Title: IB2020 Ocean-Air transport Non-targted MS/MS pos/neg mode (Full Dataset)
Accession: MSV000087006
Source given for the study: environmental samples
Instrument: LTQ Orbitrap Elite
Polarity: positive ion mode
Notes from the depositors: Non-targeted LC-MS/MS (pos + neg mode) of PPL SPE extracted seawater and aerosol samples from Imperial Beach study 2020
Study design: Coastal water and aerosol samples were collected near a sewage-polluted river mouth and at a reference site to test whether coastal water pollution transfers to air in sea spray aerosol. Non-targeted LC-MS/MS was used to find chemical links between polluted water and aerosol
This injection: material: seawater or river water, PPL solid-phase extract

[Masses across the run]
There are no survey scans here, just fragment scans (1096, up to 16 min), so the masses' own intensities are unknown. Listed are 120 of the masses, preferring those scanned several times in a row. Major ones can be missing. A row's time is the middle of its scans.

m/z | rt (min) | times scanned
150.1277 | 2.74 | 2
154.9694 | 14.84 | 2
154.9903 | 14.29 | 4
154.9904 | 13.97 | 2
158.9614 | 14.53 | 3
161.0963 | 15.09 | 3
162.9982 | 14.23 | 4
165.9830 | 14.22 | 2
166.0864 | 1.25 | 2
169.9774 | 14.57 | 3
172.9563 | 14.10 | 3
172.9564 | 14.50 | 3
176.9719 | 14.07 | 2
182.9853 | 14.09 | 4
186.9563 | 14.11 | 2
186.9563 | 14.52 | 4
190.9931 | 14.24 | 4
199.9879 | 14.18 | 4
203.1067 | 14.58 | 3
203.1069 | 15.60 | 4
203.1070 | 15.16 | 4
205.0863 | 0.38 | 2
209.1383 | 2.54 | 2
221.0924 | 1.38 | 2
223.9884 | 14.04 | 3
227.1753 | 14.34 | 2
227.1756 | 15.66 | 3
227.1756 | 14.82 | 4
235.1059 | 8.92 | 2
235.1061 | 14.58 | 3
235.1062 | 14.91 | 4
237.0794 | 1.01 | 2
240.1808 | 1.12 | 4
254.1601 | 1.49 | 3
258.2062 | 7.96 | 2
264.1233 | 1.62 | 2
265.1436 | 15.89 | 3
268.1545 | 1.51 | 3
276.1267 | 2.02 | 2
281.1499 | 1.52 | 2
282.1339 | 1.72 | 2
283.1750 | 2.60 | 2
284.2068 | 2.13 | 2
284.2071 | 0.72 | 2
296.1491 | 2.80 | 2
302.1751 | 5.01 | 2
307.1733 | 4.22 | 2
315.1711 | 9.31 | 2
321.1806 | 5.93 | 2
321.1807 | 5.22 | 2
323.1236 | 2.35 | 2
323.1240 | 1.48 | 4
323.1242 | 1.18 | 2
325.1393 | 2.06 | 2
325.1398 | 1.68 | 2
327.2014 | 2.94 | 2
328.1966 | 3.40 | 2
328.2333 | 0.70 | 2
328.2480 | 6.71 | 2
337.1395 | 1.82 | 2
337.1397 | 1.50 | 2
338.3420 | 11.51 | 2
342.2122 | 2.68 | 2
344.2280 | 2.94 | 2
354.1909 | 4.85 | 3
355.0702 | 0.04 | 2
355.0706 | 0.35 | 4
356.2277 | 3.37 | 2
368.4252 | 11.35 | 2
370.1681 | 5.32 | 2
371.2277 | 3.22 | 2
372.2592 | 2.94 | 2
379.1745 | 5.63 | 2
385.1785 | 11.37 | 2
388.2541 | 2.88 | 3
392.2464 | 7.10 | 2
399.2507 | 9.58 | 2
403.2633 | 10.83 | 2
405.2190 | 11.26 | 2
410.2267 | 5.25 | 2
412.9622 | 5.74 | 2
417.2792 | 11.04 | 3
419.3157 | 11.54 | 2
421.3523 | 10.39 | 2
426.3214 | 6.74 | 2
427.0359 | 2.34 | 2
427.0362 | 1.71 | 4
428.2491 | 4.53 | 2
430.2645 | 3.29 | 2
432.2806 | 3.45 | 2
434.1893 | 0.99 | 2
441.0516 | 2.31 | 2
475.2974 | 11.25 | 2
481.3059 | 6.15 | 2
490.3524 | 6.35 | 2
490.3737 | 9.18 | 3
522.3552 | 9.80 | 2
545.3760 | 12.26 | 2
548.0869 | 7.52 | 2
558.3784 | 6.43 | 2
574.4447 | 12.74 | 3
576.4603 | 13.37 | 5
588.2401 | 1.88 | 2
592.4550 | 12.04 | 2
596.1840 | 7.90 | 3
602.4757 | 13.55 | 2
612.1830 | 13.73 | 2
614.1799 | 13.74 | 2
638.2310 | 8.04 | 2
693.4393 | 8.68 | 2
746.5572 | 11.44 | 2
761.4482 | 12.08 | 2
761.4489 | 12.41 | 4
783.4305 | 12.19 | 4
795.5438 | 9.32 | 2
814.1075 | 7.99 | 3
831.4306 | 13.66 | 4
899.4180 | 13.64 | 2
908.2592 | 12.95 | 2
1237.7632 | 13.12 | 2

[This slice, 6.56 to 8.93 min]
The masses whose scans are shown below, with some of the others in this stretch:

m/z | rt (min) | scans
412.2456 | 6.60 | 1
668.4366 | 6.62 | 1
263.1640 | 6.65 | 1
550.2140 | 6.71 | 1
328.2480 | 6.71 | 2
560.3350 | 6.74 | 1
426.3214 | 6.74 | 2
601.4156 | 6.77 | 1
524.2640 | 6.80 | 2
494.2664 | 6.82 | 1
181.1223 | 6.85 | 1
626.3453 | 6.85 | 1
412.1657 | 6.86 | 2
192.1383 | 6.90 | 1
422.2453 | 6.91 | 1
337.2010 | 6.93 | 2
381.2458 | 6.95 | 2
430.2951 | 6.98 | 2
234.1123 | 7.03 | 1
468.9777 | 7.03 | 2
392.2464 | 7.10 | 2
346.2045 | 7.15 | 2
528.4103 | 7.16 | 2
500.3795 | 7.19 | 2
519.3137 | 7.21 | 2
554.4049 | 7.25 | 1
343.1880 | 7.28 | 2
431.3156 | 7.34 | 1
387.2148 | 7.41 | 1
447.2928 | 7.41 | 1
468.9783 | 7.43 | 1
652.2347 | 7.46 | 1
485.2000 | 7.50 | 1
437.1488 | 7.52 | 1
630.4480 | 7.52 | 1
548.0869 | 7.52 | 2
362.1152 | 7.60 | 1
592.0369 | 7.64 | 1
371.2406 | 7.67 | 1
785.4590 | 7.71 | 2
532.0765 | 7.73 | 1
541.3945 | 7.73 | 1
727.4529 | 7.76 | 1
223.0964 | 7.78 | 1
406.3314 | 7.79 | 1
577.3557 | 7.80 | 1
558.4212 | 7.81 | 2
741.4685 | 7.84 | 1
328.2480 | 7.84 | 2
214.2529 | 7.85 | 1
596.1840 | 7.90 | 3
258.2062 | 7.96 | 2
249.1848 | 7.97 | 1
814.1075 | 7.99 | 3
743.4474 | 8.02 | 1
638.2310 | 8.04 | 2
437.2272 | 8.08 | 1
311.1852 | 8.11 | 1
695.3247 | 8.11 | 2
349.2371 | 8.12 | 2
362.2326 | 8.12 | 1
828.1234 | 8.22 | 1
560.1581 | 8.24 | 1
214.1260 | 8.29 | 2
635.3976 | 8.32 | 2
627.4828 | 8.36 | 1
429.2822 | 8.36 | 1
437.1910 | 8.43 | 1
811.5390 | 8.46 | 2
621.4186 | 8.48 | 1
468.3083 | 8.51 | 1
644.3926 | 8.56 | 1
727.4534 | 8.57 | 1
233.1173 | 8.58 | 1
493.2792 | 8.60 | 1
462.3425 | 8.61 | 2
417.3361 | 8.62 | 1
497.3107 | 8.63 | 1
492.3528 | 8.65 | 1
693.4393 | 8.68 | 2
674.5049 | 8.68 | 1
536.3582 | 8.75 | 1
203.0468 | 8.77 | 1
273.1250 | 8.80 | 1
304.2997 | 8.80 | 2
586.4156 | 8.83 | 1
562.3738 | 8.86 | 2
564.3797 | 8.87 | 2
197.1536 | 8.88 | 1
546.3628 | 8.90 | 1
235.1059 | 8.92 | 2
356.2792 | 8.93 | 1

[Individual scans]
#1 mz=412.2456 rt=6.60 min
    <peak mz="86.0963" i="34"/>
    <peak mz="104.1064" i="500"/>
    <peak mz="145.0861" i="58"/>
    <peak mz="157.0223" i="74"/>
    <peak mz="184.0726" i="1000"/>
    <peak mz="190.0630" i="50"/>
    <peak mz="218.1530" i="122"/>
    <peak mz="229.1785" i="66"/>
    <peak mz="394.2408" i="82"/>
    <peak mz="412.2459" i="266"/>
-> lysophosphatidylcholine; LPC 10:0; C18H38NO7P; [M+H]+.
Peak assignments:
104.1064 = C5H14NO+
145.0861 = C7H13O3+
184.0726 = C5H15NO4P+
190.0630 = C7H13NO3P+
218.1530 = C14H20NO+
229.1785 = C13H25O3+
412.2459 = precursor

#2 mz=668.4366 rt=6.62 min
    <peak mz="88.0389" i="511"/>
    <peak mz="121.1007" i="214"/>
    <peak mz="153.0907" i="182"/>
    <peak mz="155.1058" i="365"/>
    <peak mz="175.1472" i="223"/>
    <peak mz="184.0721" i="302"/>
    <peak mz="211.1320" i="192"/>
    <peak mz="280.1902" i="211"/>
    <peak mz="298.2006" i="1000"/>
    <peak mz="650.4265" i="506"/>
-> Formula C36H61NO10 ([M+H]+), rings plus double bonds: 7. No structure assigned.
Peak assignments:
88.0389 = C3H6NO2+
121.1007 = C9H13+
153.0907 = C9H13O2+
155.1058 = C9H15O2+
175.1472 = C13H19+
211.1320 = C12H19O3+
280.1902 = C16H26NO3+
298.2006 = C16H28NO4+
650.4265 = C36H60NO9+ loss of H2O

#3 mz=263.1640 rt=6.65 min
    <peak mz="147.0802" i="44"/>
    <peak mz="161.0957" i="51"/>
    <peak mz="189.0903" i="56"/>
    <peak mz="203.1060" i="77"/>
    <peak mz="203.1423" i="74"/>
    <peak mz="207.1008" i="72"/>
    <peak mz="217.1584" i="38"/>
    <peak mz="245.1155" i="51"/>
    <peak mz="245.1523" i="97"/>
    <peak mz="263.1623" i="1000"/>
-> Likely formula C16H22O3 ([M+H]+, ion C16H23O3+).
Peak assignments:
147.0802 = C10H11O+
161.0957 = C11H13O+
189.0903 = C12H13O2+ loss of C4H10O
203.1060 = C13H15O2+ loss of C3H8O
203.1423 = C14H19O+ loss of C2H4O2
207.1008 = C12H15O3+ loss of C4H8
217.1584 = C15H21O+ loss of CH2O2
245.1523 = C16H21O2+ loss of H2O
263.1623 = precursor

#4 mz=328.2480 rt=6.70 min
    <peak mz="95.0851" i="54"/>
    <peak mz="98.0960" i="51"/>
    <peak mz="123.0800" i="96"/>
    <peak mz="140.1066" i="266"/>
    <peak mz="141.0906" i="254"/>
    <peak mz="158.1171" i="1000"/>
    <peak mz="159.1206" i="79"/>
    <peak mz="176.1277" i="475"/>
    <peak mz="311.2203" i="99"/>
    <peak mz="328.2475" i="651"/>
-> [M+H]+ of C18H33NO4; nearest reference CC(C)CC1NC(=O)CCCCCCCC(C)OC(=O)CC1O, or a close isomer.
Peak assignments:
123.0800 = C8H11O+
140.1066 = C8H14NO+
158.1171 = C8H16NO2+
176.1277 = C8H18NO3+
328.2475 = precursor

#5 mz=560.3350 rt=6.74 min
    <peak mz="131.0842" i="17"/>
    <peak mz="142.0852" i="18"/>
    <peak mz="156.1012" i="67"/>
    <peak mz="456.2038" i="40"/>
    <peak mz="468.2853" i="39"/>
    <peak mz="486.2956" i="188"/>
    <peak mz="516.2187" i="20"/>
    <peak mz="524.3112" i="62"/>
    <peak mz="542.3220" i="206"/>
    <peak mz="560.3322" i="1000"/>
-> Ion C28H51NO8P+; neutral C28H50NO8P, RDBE 5; structure open.
Peak assignments:
131.0842 = C10H11+
142.0852 = C7H12NO2+
156.1012 = C8H14NO2+
468.2853 = C25H43NO5P+ loss of C3H8O3
486.2956 = C25H45NO6P+ loss of C3H6O2
524.3112 = C28H47NO6P+ loss of 2 H2O
542.3220 = C28H49NO7P+ loss of H2O
560.3322 = precursor

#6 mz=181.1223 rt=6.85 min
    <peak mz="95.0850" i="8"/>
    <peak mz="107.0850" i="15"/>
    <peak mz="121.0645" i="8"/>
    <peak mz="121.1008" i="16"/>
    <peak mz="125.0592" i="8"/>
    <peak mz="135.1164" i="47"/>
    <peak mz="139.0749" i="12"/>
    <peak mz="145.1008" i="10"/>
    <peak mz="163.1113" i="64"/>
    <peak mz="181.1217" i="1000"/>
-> [M+H]+, C11H16O2, CC1(C)CCCC2(C)OC(=O)C=C12, Dihydroactinidiolide [level 2].
Peak assignments:
95.0850 = C7H11+ loss of C4H6O2
107.0850 = C8H11+ loss of C3H6O2
121.1008 = C9H13+ loss of C2H4O2
125.0592 = C7H9O2+ loss of C4H8
135.1164 = C10H15+ loss of CH2O2
139.0749 = C8H11O2+ loss of C3H6
145.1008 = C11H13+ loss of 2 H2O
163.1113 = C11H15O+ loss of H2O
181.1217 = precursor

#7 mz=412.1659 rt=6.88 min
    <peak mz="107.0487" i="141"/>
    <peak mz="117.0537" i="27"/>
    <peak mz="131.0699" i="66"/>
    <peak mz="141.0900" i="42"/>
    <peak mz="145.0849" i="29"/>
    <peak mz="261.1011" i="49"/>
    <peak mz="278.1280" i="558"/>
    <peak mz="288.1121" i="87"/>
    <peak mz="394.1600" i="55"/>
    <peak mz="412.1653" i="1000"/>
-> Level 3: C25H21N3O3 | [M+H]+ | Coelenteramide or isomer | OC(Cc1ccc(O)cc1)=Nc1ncc(-c2ccc(O)cc2)nc1Cc1ccccc1.
Peak assignments:
107.0487 = C7H7O+
261.1011 = C17H13N2O+
278.1280 = C17H16N3O+
288.1121 = C18H14N3O+
412.1653 = precursor

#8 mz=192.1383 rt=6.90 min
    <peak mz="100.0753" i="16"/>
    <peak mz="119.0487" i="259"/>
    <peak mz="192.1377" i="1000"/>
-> Ion formula C12H18NO+; adduct and structure open. Class: Benzene and substituted derivatives.
Peak assignments:
100.0753 = C5H10NO+ loss of C7H8
119.0487 = C8H7O+ loss of C4H11N
192.1377 = precursor

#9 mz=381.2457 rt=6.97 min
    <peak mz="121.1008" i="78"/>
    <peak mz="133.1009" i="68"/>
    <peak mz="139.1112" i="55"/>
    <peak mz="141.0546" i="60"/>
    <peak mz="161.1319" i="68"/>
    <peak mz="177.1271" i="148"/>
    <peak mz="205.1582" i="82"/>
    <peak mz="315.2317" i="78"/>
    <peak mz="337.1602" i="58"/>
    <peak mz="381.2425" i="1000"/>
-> Formula only (level 4): ion C22H37O3S+; adduct uncertain.
Peak assignments:
121.1008 = C9H13+
133.1009 = C10H13+
139.1112 = C9H15O+
141.0546 = C7H9O3+
161.1319 = C12H17+
177.1271 = C12H17O+
205.1582 = C14H21O+
315.2317 = C21H31O2+
381.2425 = precursor

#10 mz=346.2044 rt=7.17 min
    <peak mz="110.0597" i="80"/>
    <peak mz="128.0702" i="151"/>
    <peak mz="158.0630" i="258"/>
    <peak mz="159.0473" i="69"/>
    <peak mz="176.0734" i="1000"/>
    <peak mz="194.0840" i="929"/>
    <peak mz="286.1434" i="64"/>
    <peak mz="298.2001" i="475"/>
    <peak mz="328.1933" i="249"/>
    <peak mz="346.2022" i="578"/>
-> Best ion formula, uncertain: C17H32NO4S+.
Peak assignments:
110.0597 = C6H8NO+
128.0702 = C6H10NO2+
158.0630 = C7H12NOS+
159.0473 = C7H11O2S+
176.0734 = C7H14NO2S+
194.0840 = C7H16NO3S+
298.2001 = C16H28NO4+ loss of CH4S
328.1933 = C17H30NO3S+ loss of H2O
346.2022 = precursor

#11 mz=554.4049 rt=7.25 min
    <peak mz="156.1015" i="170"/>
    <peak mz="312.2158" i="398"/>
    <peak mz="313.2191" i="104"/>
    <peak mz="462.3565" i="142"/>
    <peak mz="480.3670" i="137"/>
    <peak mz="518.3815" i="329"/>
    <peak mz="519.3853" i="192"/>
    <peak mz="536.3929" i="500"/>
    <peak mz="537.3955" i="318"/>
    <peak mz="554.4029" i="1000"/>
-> Likely formula C31H55NO7 ([M+H]+, ion C31H56NO7+).
Peak assignments:
156.1015 = C8H14NO2+
312.2158 = C17H30NO4+
462.3565 = C28H48NO4+ loss of C3H8O3
480.3670 = C28H50NO5+ loss of C3H6O2
518.3815 = C31H52NO5+ loss of 2 H2O
536.3929 = C31H54NO6+ loss of H2O
554.4029 = precursor

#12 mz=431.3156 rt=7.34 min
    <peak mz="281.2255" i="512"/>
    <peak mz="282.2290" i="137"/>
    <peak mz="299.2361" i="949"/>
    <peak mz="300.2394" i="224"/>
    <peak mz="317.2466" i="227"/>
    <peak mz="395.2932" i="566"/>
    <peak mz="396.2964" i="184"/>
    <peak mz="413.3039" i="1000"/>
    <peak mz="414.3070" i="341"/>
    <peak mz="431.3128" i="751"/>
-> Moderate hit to Hecogenin, C1CC2(OCC1C)OC1CC3C4CCC5CC(O)CCC5(C)C4CC(=O)C3(C)C1C2C; C27H42O4 as [M+H]+. The formula is firmer than the structure.
Peak assignments:
281.2255 = C21H29+
299.2361 = C21H31O+
317.2466 = C21H33O2+
395.2932 = C27H39O2+ loss of 2 H2O
413.3039 = C27H41O3+ loss of H2O
431.3128 = precursor

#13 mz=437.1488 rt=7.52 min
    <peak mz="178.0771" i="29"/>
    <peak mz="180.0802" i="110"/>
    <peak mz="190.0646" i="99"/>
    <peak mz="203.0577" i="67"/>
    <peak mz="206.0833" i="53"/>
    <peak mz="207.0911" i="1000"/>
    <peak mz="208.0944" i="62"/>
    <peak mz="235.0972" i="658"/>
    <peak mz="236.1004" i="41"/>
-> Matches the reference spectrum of Losartan carboxylic acid. Formula C22H21ClN6O2, ion [M+H]+, structure CCCCc1nc(Cl)c(C(=O)O)n1Cc1ccc(-c2ccccc2-c2nn[nH]n2)cc1.
Peak assignments:
180.0802 = C13H10N+
190.0646 = C14H8N+
203.0577 = C8H12ClN2O2+ from *n1c(CCCC)nc(Cl)c1C(=O)O
207.0911 = C14H11N2+
235.0972 = C14H11N4+ from *Cc1ccc(-c2ccccc2-c2nn[nH]n2)cc1

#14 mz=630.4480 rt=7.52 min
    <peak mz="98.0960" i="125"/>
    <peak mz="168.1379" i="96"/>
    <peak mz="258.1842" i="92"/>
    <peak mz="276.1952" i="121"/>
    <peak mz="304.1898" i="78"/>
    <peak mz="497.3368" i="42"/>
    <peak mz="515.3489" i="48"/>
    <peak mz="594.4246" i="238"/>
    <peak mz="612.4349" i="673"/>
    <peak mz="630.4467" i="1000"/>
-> Ion formula C36H60N3O6+; adduct and structure open.
Peak assignments:
98.0960 = C6H12N+
168.1379 = C10H18NO+
258.1842 = C17H24NO+
276.1952 = C17H26NO2+
304.1898 = C18H26NO3+
497.3368 = C30H45N2O4+
594.4246 = C36H56N3O4+ loss of 2 H2O
612.4349 = C36H58N3O5+ loss of H2O
630.4467 = precursor

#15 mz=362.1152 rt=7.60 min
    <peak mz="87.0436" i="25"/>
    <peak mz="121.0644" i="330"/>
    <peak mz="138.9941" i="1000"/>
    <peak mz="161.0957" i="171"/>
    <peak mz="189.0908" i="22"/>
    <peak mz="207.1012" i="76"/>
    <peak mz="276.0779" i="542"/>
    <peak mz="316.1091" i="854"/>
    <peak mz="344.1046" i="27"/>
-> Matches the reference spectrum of bezafibrate. Formula C19H20ClNO4, ion [M+H]+, structure CC(C)(Oc1ccc(CCNC(=O)c2ccc(Cl)cc2)cc1)C(=O)O.
Peak assignments:
87.0436 = C4H7O2+ from *C(C)(C)C(=O)O
121.0644 = C8H9O+
138.9941 = C7H4ClO+ from *C(=O)c1ccc(Cl)cc1
161.0957 = C11H13O+
189.0908 = C12H13O2+
207.1012 = C12H15O3+ from *CCc1ccc(OC(C)(C)C(=O)O)cc1
276.0779 = C15H15ClNO2+ from *Oc1ccc(CCNC(=O)c2ccc(Cl)cc2)cc1
316.1091 = C18H19ClNO2+ loss of CH2O2
344.1046 = C19H19ClNO3+ loss of H2O

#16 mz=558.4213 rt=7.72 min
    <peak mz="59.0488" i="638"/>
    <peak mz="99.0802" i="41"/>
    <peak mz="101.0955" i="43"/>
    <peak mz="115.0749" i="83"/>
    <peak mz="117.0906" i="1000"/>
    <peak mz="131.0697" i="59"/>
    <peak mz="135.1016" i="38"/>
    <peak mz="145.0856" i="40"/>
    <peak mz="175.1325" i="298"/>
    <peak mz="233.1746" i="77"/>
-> C27H56O10, seen as [M+NH4]+; assigned to PPG (9), CC(O)COC(C)COC(C)COC(C)COC(C)COC(C)COC(C)COC(C)COC(C)CO.
Candidates for C27H56O10 [M+NH4]+, with the chance of each:
PPG (9), CC(O)COC(C)COC(C)COC(C)COC(C)COC(C)COC(C)COC(C)COC(C)CO: 0.94
not listed: 0.06
Peak assignments:
59.0488 = C3H7O+
99.0802 = C6H11O+
101.0955 = C6H13O+
115.0749 = C6H11O2+
117.0906 = C6H13O2+
131.0697 = C6H11O3+
145.0856 = C7H13O3+
175.1325 = C9H19O3+
233.1746 = C12H25O4+

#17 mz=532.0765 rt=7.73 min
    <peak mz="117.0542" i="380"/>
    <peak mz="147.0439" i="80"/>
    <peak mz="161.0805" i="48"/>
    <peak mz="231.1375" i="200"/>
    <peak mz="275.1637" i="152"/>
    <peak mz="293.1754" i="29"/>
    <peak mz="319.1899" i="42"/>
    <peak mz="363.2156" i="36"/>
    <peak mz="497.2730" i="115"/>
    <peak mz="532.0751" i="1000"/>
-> By mass alone: 161.0805 C7H13O4+, 117.0542 C5H9O3+.

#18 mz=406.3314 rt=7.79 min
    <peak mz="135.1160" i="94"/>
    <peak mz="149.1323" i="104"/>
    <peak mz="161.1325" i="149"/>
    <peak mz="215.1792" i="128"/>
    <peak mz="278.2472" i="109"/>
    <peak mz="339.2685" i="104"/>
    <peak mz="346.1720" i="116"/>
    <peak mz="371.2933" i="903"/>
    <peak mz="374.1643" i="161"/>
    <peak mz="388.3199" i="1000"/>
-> Likely formula C25H43NO3 ([M+H]+, ion C25H44NO3+).
Candidates for C25H43NO3 [M+H]+, with the chance of each:
COC(=O)CCC(C)C1CCC2C3CCC4CC(N)CCC4(C)C3CC(O)C12C (in silico): 0.11
COC(=O)CCC(C)C1CCC2C3C(O)CC4CC(N)CCC4(C)C3CCC12C: 0.04
COC(=O)CCC(C)C1CCC2C3CCC4CC(O)CCC4(C)C3CC(N)C12C: 0.03
not listed: 0.82
Peak assignments:
135.1160 = C10H15+
149.1323 = C11H17+
161.1325 = C12H17+
215.1792 = C16H23+
278.2472 = C18H32NO+
371.2933 = C25H39O2+ loss of H2O + NH3
388.3199 = C25H42NO2+ loss of H2O

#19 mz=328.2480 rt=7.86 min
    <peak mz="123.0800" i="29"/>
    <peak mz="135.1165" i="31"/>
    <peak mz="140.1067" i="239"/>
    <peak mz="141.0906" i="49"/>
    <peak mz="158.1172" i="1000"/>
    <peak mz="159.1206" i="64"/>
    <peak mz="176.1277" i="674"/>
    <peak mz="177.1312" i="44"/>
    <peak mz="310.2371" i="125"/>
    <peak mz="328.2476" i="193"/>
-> C18H33NO4, [M+H]+, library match (level 2). SMILES C1CCCCCC(=O)NC(CC(C)C)C(O)CC(=O)OC(C)C1 Regioisomers cannot be ruled out by MS2.
Peak assignments:
123.0800 = C8H11O+
135.1165 = C10H15+
140.1067 = C8H14NO+
158.1172 = C8H16NO2+
176.1277 = C8H18NO3+
310.2371 = C18H32NO3+ loss of H2O
328.2476 = precursor

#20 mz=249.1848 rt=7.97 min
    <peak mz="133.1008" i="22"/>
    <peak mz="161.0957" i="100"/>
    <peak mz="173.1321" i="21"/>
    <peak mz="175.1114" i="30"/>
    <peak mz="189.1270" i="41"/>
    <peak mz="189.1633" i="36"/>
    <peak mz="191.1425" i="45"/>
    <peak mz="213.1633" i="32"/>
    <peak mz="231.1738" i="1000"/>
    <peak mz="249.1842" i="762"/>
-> Likely formula C16H24O2 ([M+H]+, ion C16H25O2+).
Candidates for C16H24O2 [M+H]+, with the chance of each:
CC1=C2CC3CC(CO)C(C)C2(CC1=O)C3(C)C: 0.13
CCCC1CCC2=C(CCC3(C)C2=CCC3O)O1: 0.08
CC1(C)CCCC2(C)C1=CC(=O)C1(C)OCCC21: 0.04
not listed: 0.75
Peak assignments:
161.0957 = C11H13O+ loss of C5H12O
189.1270 = C13H17O+ loss of C3H8O
191.1425 = C13H19O+ loss of C3H6O
231.1738 = C16H23O+ loss of H2O
249.1842 = precursor

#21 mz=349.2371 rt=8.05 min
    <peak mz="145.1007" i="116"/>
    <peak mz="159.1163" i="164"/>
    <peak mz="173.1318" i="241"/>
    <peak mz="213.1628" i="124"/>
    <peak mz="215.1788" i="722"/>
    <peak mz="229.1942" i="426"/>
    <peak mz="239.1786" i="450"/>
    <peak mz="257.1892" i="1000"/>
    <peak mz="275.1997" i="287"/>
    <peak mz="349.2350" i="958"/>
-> Ion formula C21H33O4+; adduct and structure open.
Peak assignments:
145.1007 = C11H13+
159.1163 = C12H15+
173.1318 = C13H17+
213.1628 = C16H21+
215.1788 = C16H23+
229.1942 = C17H25+
239.1786 = C18H23+
257.1892 = C18H25O+ loss of C3H8O3
275.1997 = C18H27O2+ loss of C3H6O2
349.2350 = precursor

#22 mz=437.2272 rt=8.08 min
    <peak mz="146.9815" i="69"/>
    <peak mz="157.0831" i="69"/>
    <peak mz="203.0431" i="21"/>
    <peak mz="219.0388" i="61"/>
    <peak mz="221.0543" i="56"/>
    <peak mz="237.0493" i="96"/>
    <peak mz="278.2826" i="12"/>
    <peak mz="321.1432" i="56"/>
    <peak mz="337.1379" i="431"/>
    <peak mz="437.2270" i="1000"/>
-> Likely formula C18H39O8P ([M+Na]+, ion C18H39NaO8P+).
Candidates for C18H39O8P [M+Na]+, with the chance of each:
bis(2-butoxyethyl) 2-(4-hydroxybutoxy)ethyl phosphate, CCCCOCCOP(=O)(OCCOCCCC)OCCOCCCCO: 0.36
bis(2-butoxyethyl) 2-(3-hydroxybutoxy)ethyl phosphate, CCCCOCCOP(=O)(OCCOCCCC)OCCOCCC(C)O: 0.25
bis(2-butoxyethyl) 2-(2-hydroxybutoxy)ethyl phosphate, CCCCOCCOP(=O)(OCCOCCCC)OCCOCC(O)CC (in silico): 0.04
not listed: 0.35
Peak assignments:
146.9815 = C2H5NaO4P+
157.0831 = C6H14NaO3+
203.0431 = C6H13NaO4P+
219.0388 = C6H13NaO5P+
221.0543 = C6H15NaO5P+
237.0493 = C6H15NaO6P+
321.1432 = C12H27NaO6P+
337.1379 = C12H27NaO7P+
437.2270 = precursor

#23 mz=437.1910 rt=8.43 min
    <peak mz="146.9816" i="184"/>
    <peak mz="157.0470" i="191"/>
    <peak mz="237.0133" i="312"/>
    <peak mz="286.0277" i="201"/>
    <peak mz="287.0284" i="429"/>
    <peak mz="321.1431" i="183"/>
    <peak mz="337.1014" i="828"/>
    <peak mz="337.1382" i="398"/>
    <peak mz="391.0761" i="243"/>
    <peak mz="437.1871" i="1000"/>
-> Candidate ion formulas, none certain: C17H35NaO9P+, score 0.09.

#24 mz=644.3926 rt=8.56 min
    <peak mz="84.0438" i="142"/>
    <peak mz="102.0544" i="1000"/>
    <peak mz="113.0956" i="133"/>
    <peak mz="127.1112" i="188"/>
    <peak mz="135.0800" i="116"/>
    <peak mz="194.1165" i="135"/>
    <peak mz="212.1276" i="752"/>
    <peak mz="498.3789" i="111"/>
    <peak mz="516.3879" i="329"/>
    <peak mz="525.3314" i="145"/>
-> Candidate ion formulas, none certain: C33H59NO9P+, score 0.40. By mass alone: 135.0800 C9H11O+, 127.1112 C8H15O+, 113.0956 C7H13O+, 102.0544 C4H8NO2+, 84.0438 C4H6NO+.

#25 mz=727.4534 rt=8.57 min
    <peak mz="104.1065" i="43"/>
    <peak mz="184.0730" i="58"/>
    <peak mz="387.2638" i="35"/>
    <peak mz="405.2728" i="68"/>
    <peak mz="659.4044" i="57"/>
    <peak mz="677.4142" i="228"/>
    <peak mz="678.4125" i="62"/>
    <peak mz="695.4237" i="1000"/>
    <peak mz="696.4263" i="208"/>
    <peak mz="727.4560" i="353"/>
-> Candidate ion formulas, none certain: C41H63N2O9+, score 0.10. Mass differences fit CH4O to 695.4237.

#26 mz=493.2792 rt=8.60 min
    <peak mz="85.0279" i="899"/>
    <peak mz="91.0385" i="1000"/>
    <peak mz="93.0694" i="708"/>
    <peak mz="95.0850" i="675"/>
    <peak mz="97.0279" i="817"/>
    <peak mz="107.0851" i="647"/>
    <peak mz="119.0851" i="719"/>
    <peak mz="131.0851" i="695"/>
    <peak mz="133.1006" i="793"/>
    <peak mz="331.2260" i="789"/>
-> Ion formula C27H41O8+; adduct and structure open.
Peak assignments:
85.0279 = C4H5O2+
91.0385 = C3H7O3+
93.0694 = C7H9+
95.0850 = C7H11+
97.0279 = C5H5O2+
107.0851 = C8H11+
119.0851 = C9H11+
131.0851 = C10H11+
133.1006 = C10H13+
331.2260 = C21H31O3+

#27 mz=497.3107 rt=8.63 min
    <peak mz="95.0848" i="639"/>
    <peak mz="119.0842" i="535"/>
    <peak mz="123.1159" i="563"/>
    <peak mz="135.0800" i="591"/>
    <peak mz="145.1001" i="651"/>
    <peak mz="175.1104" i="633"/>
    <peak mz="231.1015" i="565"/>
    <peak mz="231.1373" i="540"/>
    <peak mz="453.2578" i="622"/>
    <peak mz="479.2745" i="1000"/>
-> Best ion formula, uncertain: C27H45O8+.
Candidates for C27H44O8 [M+H]+, with the chance of each:
CC(C)(O)CCC(O)C(C)(O)C1CCC2(O)C3=CC(=O)C4(O)CC(O)C(O)CC4(C)C3CCC12C: 0.21
CC(C)(O)CCC(O)C(C)(O)C1CCC2(O)C3=CC(=O)C4CC(O)C(O)CC4(C)C3(O)CCC12C: 0.06
muristerone a, CC(C)CCC(O)C(C)(O)C1CCC2(O)C3=CC(=O)C4(O)CC(O)C(O)CC4(C)C3C(O)CC12C: 0.04
not listed: 0.69
Peak assignments:
95.0848 = C7H11+
119.0842 = C9H11+
123.1159 = C9H15+
135.0800 = C9H11O+
145.1001 = C11H13+
175.1104 = C12H15O+
231.1015 = C14H15O3+
231.1373 = C15H19O2+

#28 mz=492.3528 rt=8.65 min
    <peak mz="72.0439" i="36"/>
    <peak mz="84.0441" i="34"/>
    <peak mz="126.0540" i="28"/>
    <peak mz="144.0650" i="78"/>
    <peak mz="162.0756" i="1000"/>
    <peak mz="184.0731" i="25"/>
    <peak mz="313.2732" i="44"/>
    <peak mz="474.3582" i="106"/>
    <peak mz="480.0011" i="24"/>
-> Likely formula C25H49NO8 ([M+H]+, ion C25H50NO8+).
Candidates for C25H49NO8 [M+H]+, with the chance of each:
CCCCCCCCCCCCCCCC(=O)OCC(O)COC1OC(CO)C(O)C(O)C1N (in silico): 0.19
not listed: 0.81
Peak assignments:
144.0650 = C6H10NO3+
162.0756 = C6H12NO4+
313.2732 = C19H37O3+

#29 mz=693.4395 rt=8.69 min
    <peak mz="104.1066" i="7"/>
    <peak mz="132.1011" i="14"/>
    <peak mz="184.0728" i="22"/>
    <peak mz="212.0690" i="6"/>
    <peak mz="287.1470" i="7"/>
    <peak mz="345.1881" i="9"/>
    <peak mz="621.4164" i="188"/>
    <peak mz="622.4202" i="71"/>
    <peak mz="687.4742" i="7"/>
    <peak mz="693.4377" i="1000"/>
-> Best ion formula, uncertain: C33H66NaO13+.
Candidates for C33H66O13 [M+Na]+, with the chance of each:
CCCCCCCCCCOCCOCCOCCOCCOCCOCCOCCOCCOCCOCCOCCC(=O)O: 0.46
not listed: 0.54
Peak assignments:
345.1881 = C15H30NaO7+
693.4377 = precursor

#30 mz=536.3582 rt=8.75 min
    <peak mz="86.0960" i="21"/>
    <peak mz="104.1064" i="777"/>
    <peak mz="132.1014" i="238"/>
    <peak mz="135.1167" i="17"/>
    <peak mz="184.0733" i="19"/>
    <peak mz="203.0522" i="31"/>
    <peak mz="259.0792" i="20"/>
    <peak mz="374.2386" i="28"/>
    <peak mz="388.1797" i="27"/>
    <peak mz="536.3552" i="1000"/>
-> [M+H]+ of C30H49NO7; a weak lead is LDGCC 20:5, CCC=CCC=CCC=CCC=CCC=CCCCC(=O)OCC(O)COC(OCC[N+](C)(C)C)C(=O)[O-] or something close to it. A better scan would help confirm this.
Peak assignments:
104.1064 = C5H14NO+
132.1014 = C6H14NO2+
536.3552 = precursor

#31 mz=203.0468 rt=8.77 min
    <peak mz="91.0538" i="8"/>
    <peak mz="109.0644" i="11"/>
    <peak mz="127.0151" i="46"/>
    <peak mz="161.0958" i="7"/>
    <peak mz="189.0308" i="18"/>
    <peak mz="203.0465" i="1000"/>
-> Candidate ion formulas, none certain: C8H12O4P+, score 0.69. The first would be C8H11O4P as [M+H]+. Under C8H12O4P+: fragments: 189.0308 C7H10O4P+, 127.0151 C2H8O4P+, 109.0644 C7H9O+, 91.0538 C7H7+.

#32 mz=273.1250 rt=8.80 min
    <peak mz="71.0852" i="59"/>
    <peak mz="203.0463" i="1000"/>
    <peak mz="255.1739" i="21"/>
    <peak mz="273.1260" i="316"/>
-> Best ion formula, uncertain: C15H22KO2+. Another ion of the same compound would help confirm this.
Peak assignments:
71.0852 = C5H11+
203.0463 = C10H12KO2+ loss of C5H10
273.1260 = precursor

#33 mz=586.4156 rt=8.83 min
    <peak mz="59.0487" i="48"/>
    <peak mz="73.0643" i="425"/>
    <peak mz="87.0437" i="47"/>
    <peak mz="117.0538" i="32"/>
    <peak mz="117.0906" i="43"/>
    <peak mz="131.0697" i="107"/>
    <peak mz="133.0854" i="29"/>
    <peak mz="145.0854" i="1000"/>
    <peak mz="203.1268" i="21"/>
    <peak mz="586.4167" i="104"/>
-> Likely formula C28H56O11 ([M+NH4]+, ion C28H60NO11+).
Peak assignments:
59.0487 = C3H7O+
73.0643 = C4H9O+
87.0437 = C4H7O2+
117.0906 = C6H13O2+
131.0697 = C6H11O3+
145.0854 = C7H13O3+
586.4167 = precursor

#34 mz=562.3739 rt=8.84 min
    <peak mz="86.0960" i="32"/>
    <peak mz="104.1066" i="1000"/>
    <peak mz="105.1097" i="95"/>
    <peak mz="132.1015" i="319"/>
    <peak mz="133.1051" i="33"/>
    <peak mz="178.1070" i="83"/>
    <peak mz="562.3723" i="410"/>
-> [M+H]+ of C32H51NO7; a weak lead is LDGCC 22:6, CCC=CCC=CCC=CCC=CCC=CCC=CCCC(=O)OCC(O)COC(OCC[N+](C)(C)C)C(=O)[O-] or something close to it.
Peak assignments:
104.1066 = C5H14NO+
132.1015 = C6H14NO2+
178.1070 = C7H16NO4+
562.3723 = precursor

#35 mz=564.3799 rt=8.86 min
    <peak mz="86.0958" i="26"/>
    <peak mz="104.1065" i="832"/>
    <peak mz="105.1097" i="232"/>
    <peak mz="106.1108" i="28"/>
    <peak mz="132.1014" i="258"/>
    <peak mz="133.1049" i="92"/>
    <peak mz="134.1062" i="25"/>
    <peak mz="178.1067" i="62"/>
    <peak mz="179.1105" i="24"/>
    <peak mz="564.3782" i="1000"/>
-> [M+H]+ of C32H51NO7; a weak lead is LDGCC 22:6, CCC=CCC=CCC=CCC=CCC=CCC=CCCC(=O)OCC(O)COC(OCC[N+](C)(C)C)C(=O)[O-] or something close to it. The selected precursor is its M+2 isotope peak.

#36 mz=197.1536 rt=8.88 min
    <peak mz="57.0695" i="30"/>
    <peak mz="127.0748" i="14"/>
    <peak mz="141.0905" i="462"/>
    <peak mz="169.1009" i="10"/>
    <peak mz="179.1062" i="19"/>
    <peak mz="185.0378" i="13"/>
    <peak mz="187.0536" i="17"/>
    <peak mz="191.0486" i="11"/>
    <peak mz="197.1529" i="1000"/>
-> Likely formula C12H20O2 ([M+H]+, ion C12H21O2+).
Peak assignments:
57.0695 = C4H9+
141.0905 = C8H13O2+ loss of C4H8
197.1529 = precursor

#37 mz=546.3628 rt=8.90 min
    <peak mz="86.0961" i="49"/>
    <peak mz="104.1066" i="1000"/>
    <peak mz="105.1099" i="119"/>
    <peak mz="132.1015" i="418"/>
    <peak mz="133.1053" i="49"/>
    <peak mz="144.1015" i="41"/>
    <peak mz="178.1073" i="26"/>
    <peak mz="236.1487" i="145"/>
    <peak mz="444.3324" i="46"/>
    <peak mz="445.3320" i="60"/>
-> Candidate ion formulas, none certain: C28H52NO9+, score 0.50. Under C28H52NO9+: fragments: 236.1487 C10H22NO5+, 144.1015 C7H14NO2+, 132.1015 C6H14NO2+, 104.1066 C5H14NO+, 86.0961 C5H12N+.

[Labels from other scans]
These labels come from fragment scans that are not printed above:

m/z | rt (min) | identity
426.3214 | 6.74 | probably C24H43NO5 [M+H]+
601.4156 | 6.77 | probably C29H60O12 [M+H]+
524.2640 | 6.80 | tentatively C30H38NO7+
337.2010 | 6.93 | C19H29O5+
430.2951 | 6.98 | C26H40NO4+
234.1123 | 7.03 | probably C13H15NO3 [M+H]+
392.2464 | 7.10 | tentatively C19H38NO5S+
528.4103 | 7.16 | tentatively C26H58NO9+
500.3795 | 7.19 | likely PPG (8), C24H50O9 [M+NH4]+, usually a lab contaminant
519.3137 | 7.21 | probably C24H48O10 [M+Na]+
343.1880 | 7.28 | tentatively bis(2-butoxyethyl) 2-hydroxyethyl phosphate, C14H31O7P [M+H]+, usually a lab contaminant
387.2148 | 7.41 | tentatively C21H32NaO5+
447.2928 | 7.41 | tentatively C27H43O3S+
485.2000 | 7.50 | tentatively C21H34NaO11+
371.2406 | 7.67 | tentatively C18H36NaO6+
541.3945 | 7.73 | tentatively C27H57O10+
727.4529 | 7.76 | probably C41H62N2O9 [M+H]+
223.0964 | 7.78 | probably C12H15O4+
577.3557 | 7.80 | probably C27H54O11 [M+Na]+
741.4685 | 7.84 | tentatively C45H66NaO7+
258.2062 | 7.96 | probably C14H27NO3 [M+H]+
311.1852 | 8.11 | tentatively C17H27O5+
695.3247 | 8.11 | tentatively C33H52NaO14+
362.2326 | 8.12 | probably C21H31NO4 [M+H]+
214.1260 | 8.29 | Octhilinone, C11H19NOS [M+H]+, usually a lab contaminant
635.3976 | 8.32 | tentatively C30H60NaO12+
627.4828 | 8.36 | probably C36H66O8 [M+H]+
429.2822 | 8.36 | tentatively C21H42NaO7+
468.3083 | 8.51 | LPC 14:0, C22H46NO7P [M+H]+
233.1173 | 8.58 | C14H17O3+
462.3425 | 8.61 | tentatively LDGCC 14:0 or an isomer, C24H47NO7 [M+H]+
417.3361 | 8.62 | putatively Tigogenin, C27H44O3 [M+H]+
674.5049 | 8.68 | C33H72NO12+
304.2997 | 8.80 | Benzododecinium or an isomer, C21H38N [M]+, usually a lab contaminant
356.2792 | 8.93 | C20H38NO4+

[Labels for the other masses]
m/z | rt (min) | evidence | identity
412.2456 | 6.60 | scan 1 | LPC 10:0, C18H38NO7P [M+H]+
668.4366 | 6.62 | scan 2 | probably C36H61NO10 [M+H]+
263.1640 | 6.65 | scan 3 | probably C16H22O3 [M+H]+
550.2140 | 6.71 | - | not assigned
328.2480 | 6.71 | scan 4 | tentatively CC(C)CC1NC(=O)CCCCCCCC(C)OC(=O)CC1O or an isomer, C18H33NO4 [M+H]+
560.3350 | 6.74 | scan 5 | C28H51NO8P+
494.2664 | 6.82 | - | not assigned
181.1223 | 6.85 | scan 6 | putatively Dihydroactinidiolide, C11H16O2 [M+H]+
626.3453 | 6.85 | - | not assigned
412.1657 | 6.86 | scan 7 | tentatively Coelenteramide or an isomer, C25H21N3O3 [M+H]+
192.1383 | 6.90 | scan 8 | C12H18NO+
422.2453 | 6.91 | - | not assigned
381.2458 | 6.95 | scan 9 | C22H37O3S+
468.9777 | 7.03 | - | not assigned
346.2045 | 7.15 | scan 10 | tentatively C17H32NO4S+
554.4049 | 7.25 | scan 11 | probably C31H55NO7 [M+H]+
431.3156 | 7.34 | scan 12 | tentatively Hecogenin or an isomer, C27H42O4 [M+H]+
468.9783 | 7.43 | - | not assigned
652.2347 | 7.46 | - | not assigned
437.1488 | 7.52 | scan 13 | putatively Losartan carboxylic acid, C22H21ClN6O2 [M+H]+
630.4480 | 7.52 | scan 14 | C36H60N3O6+
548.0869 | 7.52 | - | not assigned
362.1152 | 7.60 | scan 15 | putatively bezafibrate, C19H20ClNO4 [M+H]+
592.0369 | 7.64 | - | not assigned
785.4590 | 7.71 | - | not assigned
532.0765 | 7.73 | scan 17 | not assigned
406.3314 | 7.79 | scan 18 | probably C25H43NO3 [M+H]+
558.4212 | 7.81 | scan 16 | PPG (9), C27H56O10 [M+NH4]+, usually a lab contaminant
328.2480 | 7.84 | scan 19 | putatively CC(C)CC1NC(=O)CCCCCCCC(C)OC(=O)CC1O, C18H33NO4 [M+H]+
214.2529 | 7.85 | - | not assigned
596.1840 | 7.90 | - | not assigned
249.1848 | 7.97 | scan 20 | probably C16H24O2 [M+H]+
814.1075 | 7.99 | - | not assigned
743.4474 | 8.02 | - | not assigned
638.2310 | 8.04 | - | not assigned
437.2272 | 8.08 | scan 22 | probably C18H39O8P [M+Na]+
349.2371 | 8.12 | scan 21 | C21H33O4+
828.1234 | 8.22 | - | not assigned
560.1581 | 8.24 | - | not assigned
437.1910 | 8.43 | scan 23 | not assigned
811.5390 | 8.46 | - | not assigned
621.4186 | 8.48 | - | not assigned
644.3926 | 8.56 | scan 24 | not assigned
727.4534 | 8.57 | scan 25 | not assigned
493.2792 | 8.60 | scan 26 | C27H41O8+
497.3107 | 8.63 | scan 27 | tentatively C27H45O8+
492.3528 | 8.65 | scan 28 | probably C25H49NO8 [M+H]+
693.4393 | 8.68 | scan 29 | tentatively C33H66NaO13+
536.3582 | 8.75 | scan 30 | tentatively LDGCC 20:5 or an isomer, C30H49NO7 [M+H]+
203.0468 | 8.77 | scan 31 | not assigned
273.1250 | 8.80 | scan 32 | tentatively C15H22KO2+
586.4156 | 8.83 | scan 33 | probably C28H56O11 [M+NH4]+
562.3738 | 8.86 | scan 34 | tentatively LDGCC 22:6 or an isomer, C32H51NO7 [M+H]+
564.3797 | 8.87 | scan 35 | perhaps an isotope peak of C32H52NO7+
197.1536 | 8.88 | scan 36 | probably C12H20O2 [M+H]+
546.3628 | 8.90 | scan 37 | not assigned
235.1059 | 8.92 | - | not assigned